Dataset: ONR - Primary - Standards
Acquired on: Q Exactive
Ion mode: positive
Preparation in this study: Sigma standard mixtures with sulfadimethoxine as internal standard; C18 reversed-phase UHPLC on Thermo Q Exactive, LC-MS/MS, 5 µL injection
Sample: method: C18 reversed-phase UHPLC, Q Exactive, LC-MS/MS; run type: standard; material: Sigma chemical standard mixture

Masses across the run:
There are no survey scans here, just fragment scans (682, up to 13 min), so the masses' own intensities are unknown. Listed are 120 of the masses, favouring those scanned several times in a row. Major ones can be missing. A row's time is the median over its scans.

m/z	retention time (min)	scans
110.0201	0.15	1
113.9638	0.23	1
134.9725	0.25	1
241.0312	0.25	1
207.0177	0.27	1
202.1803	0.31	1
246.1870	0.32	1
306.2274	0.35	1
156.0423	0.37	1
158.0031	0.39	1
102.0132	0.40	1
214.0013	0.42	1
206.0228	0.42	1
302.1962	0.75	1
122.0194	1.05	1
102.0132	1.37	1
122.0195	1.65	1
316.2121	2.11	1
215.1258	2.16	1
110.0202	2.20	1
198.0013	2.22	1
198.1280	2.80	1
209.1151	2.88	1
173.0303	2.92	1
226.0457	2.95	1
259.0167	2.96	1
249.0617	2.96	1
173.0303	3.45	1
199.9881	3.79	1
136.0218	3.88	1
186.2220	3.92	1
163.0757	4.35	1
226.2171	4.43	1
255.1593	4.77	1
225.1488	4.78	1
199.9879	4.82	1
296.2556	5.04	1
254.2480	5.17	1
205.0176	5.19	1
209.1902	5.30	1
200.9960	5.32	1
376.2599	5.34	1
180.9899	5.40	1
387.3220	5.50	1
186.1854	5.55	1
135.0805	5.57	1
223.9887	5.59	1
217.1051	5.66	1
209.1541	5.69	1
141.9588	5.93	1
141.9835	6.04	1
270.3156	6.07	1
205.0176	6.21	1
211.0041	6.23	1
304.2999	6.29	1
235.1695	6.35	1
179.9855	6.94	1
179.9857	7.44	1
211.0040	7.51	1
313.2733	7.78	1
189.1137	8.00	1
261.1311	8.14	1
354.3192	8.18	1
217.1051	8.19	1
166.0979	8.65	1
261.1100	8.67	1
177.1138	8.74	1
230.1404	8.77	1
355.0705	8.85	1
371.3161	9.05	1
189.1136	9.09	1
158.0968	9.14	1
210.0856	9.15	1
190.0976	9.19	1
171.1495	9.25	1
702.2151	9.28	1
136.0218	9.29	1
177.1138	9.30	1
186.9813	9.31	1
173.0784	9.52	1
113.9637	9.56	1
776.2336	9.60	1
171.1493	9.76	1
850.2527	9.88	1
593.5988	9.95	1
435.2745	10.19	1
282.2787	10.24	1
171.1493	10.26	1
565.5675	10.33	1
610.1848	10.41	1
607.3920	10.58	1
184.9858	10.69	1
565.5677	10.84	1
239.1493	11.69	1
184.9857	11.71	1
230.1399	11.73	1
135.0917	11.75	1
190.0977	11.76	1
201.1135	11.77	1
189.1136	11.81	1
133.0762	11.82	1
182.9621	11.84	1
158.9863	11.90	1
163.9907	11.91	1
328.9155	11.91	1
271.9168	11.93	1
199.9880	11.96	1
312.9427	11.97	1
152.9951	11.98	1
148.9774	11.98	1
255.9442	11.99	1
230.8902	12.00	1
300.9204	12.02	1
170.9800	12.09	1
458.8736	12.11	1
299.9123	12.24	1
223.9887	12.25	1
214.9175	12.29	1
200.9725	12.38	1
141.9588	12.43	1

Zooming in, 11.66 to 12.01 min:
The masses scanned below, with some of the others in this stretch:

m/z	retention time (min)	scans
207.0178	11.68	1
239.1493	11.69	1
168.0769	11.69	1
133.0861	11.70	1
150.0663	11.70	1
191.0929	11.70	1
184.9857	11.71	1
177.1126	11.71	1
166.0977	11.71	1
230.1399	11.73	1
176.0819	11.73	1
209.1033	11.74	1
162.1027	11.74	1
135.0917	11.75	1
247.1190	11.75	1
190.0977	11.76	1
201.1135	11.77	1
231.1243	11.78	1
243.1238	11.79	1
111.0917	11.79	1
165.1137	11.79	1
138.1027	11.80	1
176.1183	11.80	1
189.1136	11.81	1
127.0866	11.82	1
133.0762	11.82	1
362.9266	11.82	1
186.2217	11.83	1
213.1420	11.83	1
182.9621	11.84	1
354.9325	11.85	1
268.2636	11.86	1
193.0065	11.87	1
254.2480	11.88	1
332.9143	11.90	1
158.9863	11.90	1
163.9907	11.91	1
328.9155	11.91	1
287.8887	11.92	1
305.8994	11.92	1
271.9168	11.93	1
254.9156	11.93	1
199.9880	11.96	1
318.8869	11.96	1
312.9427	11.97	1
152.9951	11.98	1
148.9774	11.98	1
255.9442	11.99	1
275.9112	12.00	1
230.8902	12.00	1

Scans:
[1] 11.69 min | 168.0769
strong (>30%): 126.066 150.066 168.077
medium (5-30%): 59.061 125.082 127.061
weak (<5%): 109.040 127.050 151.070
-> Ion formula C7H10N3O2+; adduct and structure open.
Peak formulas, by exact mass:
  59.061 C2H7N2+
  109.040 C5H5N2O+
  126.066 C5H8N3O+
  127.050 C5H7N2O2+
  150.066 C7H8N3O+
  168.077 C7H10N3O2+ precursor

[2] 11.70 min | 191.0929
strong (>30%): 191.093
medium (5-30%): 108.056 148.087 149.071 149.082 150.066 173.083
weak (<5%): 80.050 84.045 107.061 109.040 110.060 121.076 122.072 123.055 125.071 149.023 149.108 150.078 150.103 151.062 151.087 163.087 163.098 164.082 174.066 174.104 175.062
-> Ion formula C9H11N4O+; adduct and structure open.
Peak formulas, by exact mass:
  80.050 C5H6N+
  84.045 C4H6NO+
  107.061 C6H7N2+
  108.056 C5H6N3+
  109.040 C5H5N2O+
  110.060 C6H8NO+
  121.076 C7H9N2+
  122.072 C6H8N3+
  123.055 C6H7N2O+
  125.071 C6H9N2O+
  148.087 C8H10N3+
  149.071 C8H9N2O+
  149.082 C7H9N4+
  150.066 C7H8N3O+
  151.062 C6H7N4O+
  151.087 C8H11N2O+
  163.098 C8H11N4+
  164.082 C8H10N3O+
  173.083 C9H9N4+
  174.066 C9H8N3O+
  175.062 C8H7N4O+
  191.093 C9H11N4O+ precursor

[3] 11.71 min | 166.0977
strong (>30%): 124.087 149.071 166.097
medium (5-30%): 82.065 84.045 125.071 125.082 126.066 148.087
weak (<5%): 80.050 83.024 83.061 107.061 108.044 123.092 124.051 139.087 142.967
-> Ion formula C8H12N3O+; adduct and structure open.
Peak formulas, by exact mass:
  80.050 C5H6N+
  82.065 C5H8N+
  83.024 C3H3N2O+
  83.061 C4H7N2+
  84.045 C4H6NO+
  107.061 C6H7N2+
  108.044 C6H6NO+
  123.092 C7H11N2+
  124.051 C5H6N3O+
  124.087 C6H10N3+
  125.071 C6H9N2O+
  126.066 C5H8N3O+
  139.087 C7H11N2O+
  148.087 C8H10N3+
  149.071 C8H9N2O+
  166.097 C8H12N3O+ precursor

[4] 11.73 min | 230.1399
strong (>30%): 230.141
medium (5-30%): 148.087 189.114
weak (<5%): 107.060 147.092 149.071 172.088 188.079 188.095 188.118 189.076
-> C12H16N5+; most likely C12H15N5 as [M+H]+. No structure assigned.
Peak formulas, by exact mass:
  107.060 C6H7N2+
  147.092 C9H11N2+
  148.087 C8H10N3+
  172.088 C10H10N3+
  188.118 C11H14N3+
  189.114 C10H13N4+
  230.141 C12H16N5+ precursor
Possible structures for C12H15N5 [M+H]+ (probability):
  Cc1cc(Nc2cc(C)nc(C)n2)nc(C)n1 32%
  none of these 68%

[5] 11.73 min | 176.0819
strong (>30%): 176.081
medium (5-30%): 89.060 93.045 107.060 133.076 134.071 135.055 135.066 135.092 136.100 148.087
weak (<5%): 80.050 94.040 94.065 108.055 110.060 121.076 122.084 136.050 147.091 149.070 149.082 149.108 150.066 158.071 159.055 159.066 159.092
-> Ion formula C9H10N3O+; adduct and structure open.
Peak formulas, by exact mass:
  80.050 C5H6N+
  93.045 C5H5N2+
  94.040 C4H4N3+
  94.065 C6H8N+
  107.060 C6H7N2+
  108.055 C5H6N3+
  110.060 C6H8NO+
  121.076 C7H9N2+
  122.084 C7H10N2+•
  133.076 C8H9N2+
  134.071 C7H8N3+
  135.055 C7H7N2O+
  136.050 C6H6N3O+
  148.087 C8H10N3+
  149.070 C8H9N2O+
  150.066 C7H8N3O+
  158.071 C9H8N3+
  159.055 C9H7N2O+
  176.081 C9H10N3O+ precursor

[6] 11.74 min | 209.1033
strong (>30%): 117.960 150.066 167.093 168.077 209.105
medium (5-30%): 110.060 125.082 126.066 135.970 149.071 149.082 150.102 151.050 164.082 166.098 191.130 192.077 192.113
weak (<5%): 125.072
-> Ion formula C9H13N4O2+; adduct and structure open.
Peak formulas, by exact mass:
  110.060 C6H8NO+
  125.082 C5H9N4+
  126.066 C5H8N3O+
  149.071 C8H9N2O+
  149.082 C7H9N4+
  150.066 C7H8N3O+
  150.102 C8H12N3+
  151.050 C7H7N2O2+
  164.082 C8H10N3O+
  166.098 C8H12N3O+
  167.093 C7H11N4O+
  168.077 C7H10N3O2+
  192.077 C9H10N3O2+
  209.105 C9H13N4O2+ precursor

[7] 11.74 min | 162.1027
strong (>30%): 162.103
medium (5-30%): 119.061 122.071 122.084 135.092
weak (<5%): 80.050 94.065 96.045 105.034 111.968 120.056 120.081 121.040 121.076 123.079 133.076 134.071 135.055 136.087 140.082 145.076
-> Ion formula C9H12N3+; adduct and structure open.
Peak formulas, by exact mass:
  80.050 C5H6N+
  94.065 C6H8N+
  119.061 C7H7N2+
  120.056 C6H6N3+
  120.081 C8H10N+
  121.076 C7H9N2+
  122.071 C6H8N3+
  122.084 C7H10N2+•
  133.076 C8H9N2+
  134.071 C7H8N3+
  135.092 C8H11N2+
  136.087 C7H10N3+
  145.076 C9H9N2+
  162.103 C9H12N3+ precursor

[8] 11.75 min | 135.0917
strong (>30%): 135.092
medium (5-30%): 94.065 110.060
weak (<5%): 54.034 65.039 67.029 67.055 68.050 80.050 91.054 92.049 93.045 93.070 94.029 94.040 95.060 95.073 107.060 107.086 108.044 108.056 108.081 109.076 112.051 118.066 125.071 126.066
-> Ion formula C8H11N2+; adduct and structure open.
Peak formulas, by exact mass:
  54.034 C3H4N+
  65.039 C5H5+
  67.029 C3H3N2+
  67.055 C5H7+
  68.050 C4H6N+
  80.050 C5H6N+
  91.054 C7H7+
  92.049 C6H6N+
  93.045 C5H5N2+
  93.070 C7H9+
  94.065 C6H8N+
  95.060 C5H7N2+
  107.060 C6H7N2+
  108.081 C7H10N+
  109.076 C6H9N2+
  118.066 C8H8N+
  135.092 C8H11N2+ precursor

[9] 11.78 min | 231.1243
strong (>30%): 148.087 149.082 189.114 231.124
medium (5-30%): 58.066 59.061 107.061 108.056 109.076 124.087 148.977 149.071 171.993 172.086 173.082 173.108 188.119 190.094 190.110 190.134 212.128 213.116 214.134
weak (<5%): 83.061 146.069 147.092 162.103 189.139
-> Ion formula C12H15N4O+; adduct and structure open.
Peak formulas, by exact mass:
  58.066 C3H8N+
  59.061 C2H7N2+
  83.061 C4H7N2+
  107.061 C6H7N2+
  108.056 C5H6N3+
  109.076 C6H9N2+
  124.087 C6H10N3+
  147.092 C9H11N2+
  148.087 C8H10N3+
  149.071 C8H9N2O+
  149.082 C7H9N4+
  162.103 C9H12N3+
  172.086 C10H10N3+
  173.082 C9H9N4+
  173.108 C11H13N2+
  188.119 C11H14N3+
  189.114 C10H13N4+
  190.110 C11H14N2O+•
  231.124 C12H15N4O+ precursor

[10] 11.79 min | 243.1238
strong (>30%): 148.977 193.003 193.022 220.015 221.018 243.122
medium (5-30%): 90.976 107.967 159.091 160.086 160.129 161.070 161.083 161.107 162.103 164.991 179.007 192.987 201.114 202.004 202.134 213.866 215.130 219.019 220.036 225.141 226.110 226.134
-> Ion formula probably C13H15N4O+. This scan alone may not settle the call.

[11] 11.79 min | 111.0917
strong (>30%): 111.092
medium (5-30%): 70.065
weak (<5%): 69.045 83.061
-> Ion formula C6H11N2+; adduct and structure open.
Peak formulas, by exact mass:
  69.045 C3H5N2+
  70.065 C4H8N+
  83.061 C4H7N2+
  111.092 C6H11N2+ precursor

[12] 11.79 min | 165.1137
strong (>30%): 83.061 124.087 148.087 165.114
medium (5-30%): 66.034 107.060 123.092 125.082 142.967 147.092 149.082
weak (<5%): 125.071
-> Ion formula C8H13N4+; adduct and structure open.
Peak formulas, by exact mass:
  66.034 C4H4N+
  83.061 C4H7N2+
  107.060 C6H7N2+
  123.092 C7H11N2+
  124.087 C6H10N3+
  125.082 C5H9N4+
  148.087 C8H10N3+
  149.082 C7H9N4+
  165.114 C8H13N4+ precursor

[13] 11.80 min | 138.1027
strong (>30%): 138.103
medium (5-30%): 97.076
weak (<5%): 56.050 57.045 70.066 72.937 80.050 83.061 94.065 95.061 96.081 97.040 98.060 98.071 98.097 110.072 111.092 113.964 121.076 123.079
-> Ion formula C7H12N3+; adduct and structure open.
Peak formulas, by exact mass:
  56.050 C3H6N+
  57.045 C2H5N2+
  70.066 C4H8N+
  80.050 C5H6N+
  83.061 C4H7N2+
  94.065 C6H8N+
  95.061 C5H7N2+
  96.081 C6H10N+
  97.076 C5H9N2+
  98.071 C4H8N3+
  98.097 C6H12N+
  110.072 C5H8N3+
  111.092 C6H11N2+
  121.076 C7H9N2+
  138.103 C7H12N3+ precursor

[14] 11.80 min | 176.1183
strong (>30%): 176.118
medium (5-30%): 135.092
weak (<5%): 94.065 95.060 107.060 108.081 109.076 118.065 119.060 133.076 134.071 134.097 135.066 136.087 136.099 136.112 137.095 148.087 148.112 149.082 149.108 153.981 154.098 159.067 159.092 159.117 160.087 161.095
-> Ion formula C10H14N3+; adduct and structure open.
Peak formulas, by exact mass:
  94.065 C6H8N+
  95.060 C5H7N2+
  107.060 C6H7N2+
  108.081 C7H10N+
  109.076 C6H9N2+
  118.065 C8H8N+
  119.060 C7H7N2+
  133.076 C8H9N2+
  134.071 C7H8N3+
  134.097 C9H12N+
  135.092 C8H11N2+
  136.087 C7H10N3+
  136.099 C8H12N2+•
  136.112 C9H14N+
  137.095 C7H11N3+•
  148.087 C8H10N3+
  149.108 C9H13N2+
  159.092 C10H11N2+
  160.087 C9H10N3+
  161.095 C9H11N3+•
  176.118 C10H14N3+ precursor

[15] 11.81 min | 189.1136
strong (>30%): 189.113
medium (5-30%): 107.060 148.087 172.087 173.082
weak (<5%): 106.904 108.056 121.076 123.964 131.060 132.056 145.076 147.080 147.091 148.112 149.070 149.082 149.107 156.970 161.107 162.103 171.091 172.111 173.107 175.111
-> Ion formula C10H13N4+; adduct and structure open.
Peak formulas, by exact mass:
  107.060 C6H7N2+
  108.056 C5H6N3+
  121.076 C7H9N2+
  131.060 C8H7N2+
  132.056 C7H6N3+
  145.076 C9H9N2+
  147.091 C9H11N2+
  148.087 C8H10N3+
  149.082 C7H9N4+
  149.107 C9H13N2+
  162.103 C9H12N3+
  172.087 C10H10N3+
  173.082 C9H9N4+
  189.113 C10H13N4+ precursor

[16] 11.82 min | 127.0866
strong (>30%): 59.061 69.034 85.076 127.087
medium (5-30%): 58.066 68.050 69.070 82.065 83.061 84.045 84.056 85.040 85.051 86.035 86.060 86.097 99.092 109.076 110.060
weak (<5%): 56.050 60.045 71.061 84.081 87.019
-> Ion formula C6H11N2O+; adduct and structure open.
Peak formulas, by exact mass:
  56.050 C3H6N+
  58.066 C3H8N+
  59.061 C2H7N2+
  60.045 C2H6NO+
  68.050 C4H6N+
  69.034 C4H5O+
  69.070 C5H9+
  71.061 C3H7N2+
  82.065 C5H8N+
  83.061 C4H7N2+
  84.045 C4H6NO+
  84.081 C5H10N+
  85.040 C3H5N2O+
  85.076 C4H9N2+
  86.060 C4H8NO+
  99.092 C5H11N2+
  109.076 C6H9N2+
  110.060 C6H8NO+
  127.087 C6H11N2O+ precursor

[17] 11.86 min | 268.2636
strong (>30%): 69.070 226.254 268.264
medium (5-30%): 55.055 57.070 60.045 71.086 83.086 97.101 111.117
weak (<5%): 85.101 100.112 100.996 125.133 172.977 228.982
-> Ion formula C17H34NO+; adduct and structure open.
Peak formulas, by exact mass:
  55.055 C4H7+
  57.070 C4H9+
  60.045 C2H6NO+
  69.070 C5H9+
  71.086 C5H11+
  83.086 C6H11+
  85.101 C6H13+
  97.101 C7H13+
  100.112 C6H14N+
  111.117 C8H15+
  125.133 C9H17+
  226.254 C15H32N+
  268.264 C17H34NO+ precursor

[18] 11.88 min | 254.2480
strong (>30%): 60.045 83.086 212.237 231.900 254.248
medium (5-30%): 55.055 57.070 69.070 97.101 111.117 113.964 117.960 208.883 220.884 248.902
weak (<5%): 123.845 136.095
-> Ion formula C16H32NO+; adduct and structure open.
Peak formulas, by exact mass:
  55.055 C4H7+
  57.070 C4H9+
  60.045 C2H6NO+
  69.070 C5H9+
  83.086 C6H11+
  97.101 C7H13+
  111.117 C8H15+
  212.237 C14H30N+
  254.248 C16H32NO+ precursor
Possible structures (probability):
  N-[(Z)-tetradec-9-enyl]acetamide, CCCCC=CCCCCCCCCNC(C)=O as [M+H]+ 19%
  N-(3-hydroxytetradecan-2-yl)acetamide, CCCCCCCCCCCC(O)C(C)NC(C)=O as [M+H-H2O]+ 4%
  none of these 77%

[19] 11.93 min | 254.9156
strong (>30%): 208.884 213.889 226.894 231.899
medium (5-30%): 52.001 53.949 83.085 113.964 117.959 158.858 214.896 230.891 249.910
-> Likely inorganic or metal-containing ion.

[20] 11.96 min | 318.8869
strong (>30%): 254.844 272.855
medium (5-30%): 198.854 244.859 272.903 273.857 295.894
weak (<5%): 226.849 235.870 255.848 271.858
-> Likely inorganic or metal-containing ion.

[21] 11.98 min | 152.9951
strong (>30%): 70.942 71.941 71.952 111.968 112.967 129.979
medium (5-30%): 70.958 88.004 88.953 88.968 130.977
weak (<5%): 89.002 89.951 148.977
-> Likely inorganic or metal-containing ion.

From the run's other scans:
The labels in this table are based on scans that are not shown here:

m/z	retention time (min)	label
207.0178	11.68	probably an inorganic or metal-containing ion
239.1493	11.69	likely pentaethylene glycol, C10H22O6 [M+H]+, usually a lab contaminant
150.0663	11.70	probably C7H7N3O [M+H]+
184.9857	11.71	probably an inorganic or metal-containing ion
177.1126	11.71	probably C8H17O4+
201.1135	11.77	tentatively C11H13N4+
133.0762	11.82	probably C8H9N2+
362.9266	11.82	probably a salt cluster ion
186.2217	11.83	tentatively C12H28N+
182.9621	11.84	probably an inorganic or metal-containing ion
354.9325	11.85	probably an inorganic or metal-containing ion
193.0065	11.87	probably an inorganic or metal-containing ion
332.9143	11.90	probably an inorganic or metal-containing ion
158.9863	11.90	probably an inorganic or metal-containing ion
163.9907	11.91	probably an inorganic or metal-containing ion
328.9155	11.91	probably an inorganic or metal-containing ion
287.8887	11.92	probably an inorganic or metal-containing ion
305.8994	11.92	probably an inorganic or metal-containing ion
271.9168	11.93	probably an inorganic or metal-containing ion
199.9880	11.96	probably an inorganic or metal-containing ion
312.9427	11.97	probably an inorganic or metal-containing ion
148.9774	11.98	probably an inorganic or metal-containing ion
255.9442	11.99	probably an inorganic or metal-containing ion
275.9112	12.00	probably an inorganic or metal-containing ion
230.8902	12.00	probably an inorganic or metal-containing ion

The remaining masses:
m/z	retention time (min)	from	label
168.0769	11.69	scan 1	C7H10N3O2+
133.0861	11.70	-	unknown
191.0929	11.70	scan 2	C9H11N4O+
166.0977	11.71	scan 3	C8H12N3O+
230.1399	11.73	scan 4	probably C12H15N5 [M+H]+
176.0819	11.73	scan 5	C9H10N3O+
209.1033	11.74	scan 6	C9H13N4O2+
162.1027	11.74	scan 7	C9H12N3+
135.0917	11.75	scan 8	C8H11N2+
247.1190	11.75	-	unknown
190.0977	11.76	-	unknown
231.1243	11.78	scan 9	C12H15N4O+
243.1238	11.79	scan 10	tentatively C13H15N4O+
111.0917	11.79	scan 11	C6H11N2+
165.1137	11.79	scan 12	C8H13N4+
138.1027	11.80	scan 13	C7H12N3+
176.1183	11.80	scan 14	C10H14N3+
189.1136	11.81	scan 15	C10H13N4+
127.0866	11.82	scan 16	C6H11N2O+
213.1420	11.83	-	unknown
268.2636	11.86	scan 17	C17H34NO+
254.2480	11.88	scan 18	C16H32NO+
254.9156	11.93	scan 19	probably an inorganic or metal-containing ion
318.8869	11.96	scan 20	probably an inorganic or metal-containing ion
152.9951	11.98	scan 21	probably an inorganic or metal-containing ion